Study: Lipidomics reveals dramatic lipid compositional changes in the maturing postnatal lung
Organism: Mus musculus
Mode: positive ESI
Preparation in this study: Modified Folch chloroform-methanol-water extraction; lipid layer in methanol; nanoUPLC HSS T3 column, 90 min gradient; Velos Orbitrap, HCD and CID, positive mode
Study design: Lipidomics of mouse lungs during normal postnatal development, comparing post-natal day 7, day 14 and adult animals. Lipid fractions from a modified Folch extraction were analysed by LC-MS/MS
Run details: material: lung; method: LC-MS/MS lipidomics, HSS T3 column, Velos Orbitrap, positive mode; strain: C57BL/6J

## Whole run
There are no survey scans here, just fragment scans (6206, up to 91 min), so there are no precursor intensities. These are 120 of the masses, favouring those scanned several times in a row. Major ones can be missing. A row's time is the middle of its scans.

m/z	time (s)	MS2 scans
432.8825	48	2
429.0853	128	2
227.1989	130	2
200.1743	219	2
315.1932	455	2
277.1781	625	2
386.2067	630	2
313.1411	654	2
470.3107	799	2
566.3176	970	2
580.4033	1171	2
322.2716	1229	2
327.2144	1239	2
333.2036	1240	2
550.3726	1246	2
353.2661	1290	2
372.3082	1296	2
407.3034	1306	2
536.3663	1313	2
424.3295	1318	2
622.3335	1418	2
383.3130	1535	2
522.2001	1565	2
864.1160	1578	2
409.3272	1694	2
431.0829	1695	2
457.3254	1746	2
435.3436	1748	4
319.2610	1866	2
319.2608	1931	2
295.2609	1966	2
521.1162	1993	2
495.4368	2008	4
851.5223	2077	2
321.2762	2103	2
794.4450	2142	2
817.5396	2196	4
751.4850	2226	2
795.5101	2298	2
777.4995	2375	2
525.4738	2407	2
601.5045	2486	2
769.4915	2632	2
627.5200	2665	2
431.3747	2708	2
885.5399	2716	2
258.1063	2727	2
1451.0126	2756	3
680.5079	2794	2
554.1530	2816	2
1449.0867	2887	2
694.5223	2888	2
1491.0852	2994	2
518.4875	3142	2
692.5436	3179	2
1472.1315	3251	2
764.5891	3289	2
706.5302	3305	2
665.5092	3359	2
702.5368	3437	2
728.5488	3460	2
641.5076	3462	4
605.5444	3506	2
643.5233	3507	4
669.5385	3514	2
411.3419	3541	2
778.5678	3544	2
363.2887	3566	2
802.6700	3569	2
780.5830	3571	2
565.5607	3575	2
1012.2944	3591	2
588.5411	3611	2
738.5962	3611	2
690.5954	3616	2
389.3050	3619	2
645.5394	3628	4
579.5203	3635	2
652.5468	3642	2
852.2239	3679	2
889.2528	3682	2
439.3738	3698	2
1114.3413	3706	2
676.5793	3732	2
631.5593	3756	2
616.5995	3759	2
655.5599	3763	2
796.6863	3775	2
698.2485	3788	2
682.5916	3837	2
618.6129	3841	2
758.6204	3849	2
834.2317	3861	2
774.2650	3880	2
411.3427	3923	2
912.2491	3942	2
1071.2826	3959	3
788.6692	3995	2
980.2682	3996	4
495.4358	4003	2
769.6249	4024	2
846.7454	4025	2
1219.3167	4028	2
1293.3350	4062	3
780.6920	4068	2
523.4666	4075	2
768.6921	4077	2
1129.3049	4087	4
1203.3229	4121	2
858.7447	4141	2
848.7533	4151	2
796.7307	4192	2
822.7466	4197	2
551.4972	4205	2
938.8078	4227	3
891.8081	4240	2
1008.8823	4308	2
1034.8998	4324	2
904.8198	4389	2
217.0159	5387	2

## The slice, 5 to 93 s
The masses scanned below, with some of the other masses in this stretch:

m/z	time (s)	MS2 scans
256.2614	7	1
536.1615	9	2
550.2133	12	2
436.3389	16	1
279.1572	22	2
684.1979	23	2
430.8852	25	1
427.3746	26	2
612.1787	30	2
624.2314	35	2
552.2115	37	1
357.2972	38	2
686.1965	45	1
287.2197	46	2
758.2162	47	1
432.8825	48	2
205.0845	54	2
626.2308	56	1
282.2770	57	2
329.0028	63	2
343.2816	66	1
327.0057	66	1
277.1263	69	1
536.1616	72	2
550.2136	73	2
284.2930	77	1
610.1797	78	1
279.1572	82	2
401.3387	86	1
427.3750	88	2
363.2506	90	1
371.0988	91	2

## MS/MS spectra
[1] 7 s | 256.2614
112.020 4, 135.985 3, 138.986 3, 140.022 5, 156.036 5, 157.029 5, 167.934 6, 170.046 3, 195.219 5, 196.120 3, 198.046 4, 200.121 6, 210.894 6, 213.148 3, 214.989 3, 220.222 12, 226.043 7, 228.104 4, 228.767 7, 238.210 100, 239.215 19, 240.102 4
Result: Tentative composition C16H34NO+. Much of the strong signal is not assigned to this ion.

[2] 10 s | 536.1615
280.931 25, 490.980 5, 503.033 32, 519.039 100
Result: Likely siloxane background ion. This scan alone may not settle the call. Estimated probability 0.93.

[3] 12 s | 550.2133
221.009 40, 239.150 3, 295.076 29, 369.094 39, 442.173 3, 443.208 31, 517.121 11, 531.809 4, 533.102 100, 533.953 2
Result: Likely siloxane background ion. This scan alone may not settle the call. Estimated probability 0.93.

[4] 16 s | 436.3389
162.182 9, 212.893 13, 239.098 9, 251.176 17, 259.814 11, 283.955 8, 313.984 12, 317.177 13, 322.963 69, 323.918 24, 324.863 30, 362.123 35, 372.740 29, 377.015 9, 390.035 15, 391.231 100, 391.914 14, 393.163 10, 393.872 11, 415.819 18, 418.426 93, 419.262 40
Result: Tentative composition C26H46NO4+. Much of the strong signal is not assigned to this ion.

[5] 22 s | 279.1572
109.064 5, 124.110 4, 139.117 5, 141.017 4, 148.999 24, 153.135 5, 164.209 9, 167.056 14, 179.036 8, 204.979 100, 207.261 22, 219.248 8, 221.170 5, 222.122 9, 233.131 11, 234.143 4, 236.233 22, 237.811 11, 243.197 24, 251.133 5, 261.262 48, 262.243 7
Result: Tentative composition C16H23O4+. This scan alone may not settle the call. Much of the strong signal is not assigned to this ion.

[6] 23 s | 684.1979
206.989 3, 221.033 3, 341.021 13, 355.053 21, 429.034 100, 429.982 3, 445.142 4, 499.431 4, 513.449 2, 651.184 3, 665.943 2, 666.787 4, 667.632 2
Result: Likely siloxane background ion. This scan alone may not settle the call. Estimated probability 0.93.

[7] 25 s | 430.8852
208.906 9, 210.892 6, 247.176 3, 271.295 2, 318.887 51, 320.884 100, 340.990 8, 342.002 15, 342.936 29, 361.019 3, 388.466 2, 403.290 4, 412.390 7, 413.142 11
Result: Likely inorganic or metal-containing ion. This scan alone may not settle the call. Estimated probability 0.68.

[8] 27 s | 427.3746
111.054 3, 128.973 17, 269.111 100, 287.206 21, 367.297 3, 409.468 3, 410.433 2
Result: The ion is C26H51O4+. This scan alone may not settle the call. Much of the strong signal is not assigned to this ion.

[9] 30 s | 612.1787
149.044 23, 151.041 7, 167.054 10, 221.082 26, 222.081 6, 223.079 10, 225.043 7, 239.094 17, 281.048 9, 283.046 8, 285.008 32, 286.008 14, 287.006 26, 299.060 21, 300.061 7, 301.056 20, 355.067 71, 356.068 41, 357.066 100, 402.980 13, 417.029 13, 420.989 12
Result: Likely siloxane background ion. This scan alone may not settle the call. Estimated probability 0.92.

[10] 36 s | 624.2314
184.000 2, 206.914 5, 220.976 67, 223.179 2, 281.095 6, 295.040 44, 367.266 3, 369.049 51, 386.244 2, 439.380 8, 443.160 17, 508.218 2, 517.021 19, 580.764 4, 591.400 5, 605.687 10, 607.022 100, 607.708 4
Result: Likely siloxane background ion. This scan alone may not settle the call. Estimated probability 0.93.

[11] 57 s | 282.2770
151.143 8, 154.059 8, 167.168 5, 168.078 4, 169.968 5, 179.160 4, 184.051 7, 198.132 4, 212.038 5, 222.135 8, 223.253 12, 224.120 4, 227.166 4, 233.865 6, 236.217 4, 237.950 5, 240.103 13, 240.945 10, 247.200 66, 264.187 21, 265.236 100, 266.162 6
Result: Tentative composition C18H36NO+. Much of the strong signal is not assigned to this ion.

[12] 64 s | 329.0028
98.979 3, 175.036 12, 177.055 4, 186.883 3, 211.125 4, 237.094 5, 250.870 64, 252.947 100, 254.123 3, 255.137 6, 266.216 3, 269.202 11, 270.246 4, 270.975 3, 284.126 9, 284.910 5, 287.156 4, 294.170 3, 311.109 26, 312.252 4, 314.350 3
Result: Tentative composition C9H19Cl3O4P+. The selected precursor is its M+2 isotope peak.

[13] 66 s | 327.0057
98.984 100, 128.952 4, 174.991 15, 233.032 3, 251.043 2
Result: Tentative composition C9H19Cl3O4P+. Estimated probability 0.88. Class: Organic phosphoric acids and derivatives.

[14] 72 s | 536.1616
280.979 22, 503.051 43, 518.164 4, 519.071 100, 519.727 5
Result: Likely siloxane background ion. This scan alone may not settle the call. Estimated probability 0.93.

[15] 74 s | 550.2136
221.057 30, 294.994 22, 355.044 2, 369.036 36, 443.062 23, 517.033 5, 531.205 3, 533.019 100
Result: Likely siloxane background ion. This scan alone may not settle the call. Estimated probability 0.93.

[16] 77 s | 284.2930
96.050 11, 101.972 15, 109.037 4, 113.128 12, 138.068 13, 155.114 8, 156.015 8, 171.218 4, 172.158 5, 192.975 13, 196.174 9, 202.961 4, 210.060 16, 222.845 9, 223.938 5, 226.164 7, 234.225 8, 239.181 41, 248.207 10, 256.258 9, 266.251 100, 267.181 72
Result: Tentative composition C18H38NO+. Much of the strong signal is not assigned to this ion.

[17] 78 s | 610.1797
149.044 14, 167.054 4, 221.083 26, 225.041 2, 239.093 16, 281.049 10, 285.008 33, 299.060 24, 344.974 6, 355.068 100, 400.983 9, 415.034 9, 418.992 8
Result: Likely siloxane background ion. Estimated probability 0.95.

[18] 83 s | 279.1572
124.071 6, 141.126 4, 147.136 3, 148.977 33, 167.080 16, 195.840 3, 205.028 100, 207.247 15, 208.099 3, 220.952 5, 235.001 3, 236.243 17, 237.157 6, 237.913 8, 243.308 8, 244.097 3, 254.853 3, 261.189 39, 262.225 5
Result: Tentative composition C16H23O4+. This scan alone may not settle the call. Much of the strong signal is not assigned to this ion.

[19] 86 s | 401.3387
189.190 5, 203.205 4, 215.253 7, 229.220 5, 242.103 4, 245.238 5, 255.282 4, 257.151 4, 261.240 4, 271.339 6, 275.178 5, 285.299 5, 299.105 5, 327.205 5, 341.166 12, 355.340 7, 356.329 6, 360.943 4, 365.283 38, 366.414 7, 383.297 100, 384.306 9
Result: Tentative composition C27H45O2+. This scan alone may not settle the call. Much of the strong signal is not assigned to this ion.

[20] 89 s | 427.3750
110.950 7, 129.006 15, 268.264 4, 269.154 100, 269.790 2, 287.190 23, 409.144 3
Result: The ion is C26H51O4+. This scan alone may not settle the call. Much of the strong signal is not assigned to this ion.

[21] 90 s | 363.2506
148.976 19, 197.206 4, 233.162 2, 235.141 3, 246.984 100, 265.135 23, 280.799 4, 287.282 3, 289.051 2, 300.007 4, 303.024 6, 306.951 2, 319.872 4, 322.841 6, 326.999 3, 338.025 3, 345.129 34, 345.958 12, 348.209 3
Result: Tentative composition C22H35O4+. This scan alone may not settle the call. Much of the strong signal is not assigned to this ion.

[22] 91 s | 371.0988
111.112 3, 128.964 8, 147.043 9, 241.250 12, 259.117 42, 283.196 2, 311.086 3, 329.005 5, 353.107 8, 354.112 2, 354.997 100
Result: Likely siloxane background ion. This scan alone may not settle the call. Estimated probability 0.93.

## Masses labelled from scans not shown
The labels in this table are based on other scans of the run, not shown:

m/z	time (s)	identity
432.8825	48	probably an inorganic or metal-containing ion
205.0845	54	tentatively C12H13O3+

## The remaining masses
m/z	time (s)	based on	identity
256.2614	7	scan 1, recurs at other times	tentatively C16H34NO+ (the spectrum may be mixed) (perhaps background, or a peak's tail)
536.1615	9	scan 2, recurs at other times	probably a siloxane background ion (perhaps background, or a peak's tail)
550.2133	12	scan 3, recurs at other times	probably a siloxane background ion (perhaps background, or a peak's tail)
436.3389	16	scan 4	tentatively C26H46NO4+ (the spectrum may be mixed)
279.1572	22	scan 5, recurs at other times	tentatively C16H23O4+ (the spectrum may be mixed) (perhaps background, or a peak's tail)
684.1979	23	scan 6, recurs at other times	probably a siloxane background ion (perhaps background, or a peak's tail)
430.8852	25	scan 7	probably an inorganic or metal-containing ion
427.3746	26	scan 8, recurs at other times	probably C26H51O4+ (the spectrum may be mixed) (perhaps background, or a peak's tail)
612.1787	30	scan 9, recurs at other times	probably a siloxane background ion (perhaps background, or a peak's tail)
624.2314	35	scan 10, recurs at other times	probably a siloxane background ion (perhaps background, or a peak's tail)
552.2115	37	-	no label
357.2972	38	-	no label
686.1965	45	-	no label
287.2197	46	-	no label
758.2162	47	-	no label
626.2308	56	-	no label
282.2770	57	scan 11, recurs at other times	tentatively C18H36NO+ (the spectrum may be mixed) (perhaps background, or a peak's tail)
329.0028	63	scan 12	perhaps an isotope peak of C9H19Cl3O4P+
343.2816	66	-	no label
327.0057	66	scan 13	tentatively C9H19Cl3O4P+
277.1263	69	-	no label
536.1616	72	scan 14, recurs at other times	probably a siloxane background ion (perhaps background, or a peak's tail)
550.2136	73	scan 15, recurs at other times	probably a siloxane background ion (perhaps background, or a peak's tail)
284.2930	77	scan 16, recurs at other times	tentatively C18H38NO+ (the spectrum may be mixed) (perhaps background, or a peak's tail)
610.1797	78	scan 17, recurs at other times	probably a siloxane background ion (perhaps background, or a peak's tail)
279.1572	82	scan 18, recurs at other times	tentatively C16H23O4+ (the spectrum may be mixed) (perhaps background, or a peak's tail)
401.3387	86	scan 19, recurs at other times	tentatively C27H45O2+ (the spectrum may be mixed) (perhaps background, or a peak's tail)
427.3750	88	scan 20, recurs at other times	probably C26H51O4+ (the spectrum may be mixed) (perhaps background, or a peak's tail)
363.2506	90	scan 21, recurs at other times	tentatively C22H35O4+ (the spectrum may be mixed) (perhaps background, or a peak's tail)
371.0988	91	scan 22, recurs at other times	probably a siloxane background ion (perhaps background, or a peak's tail)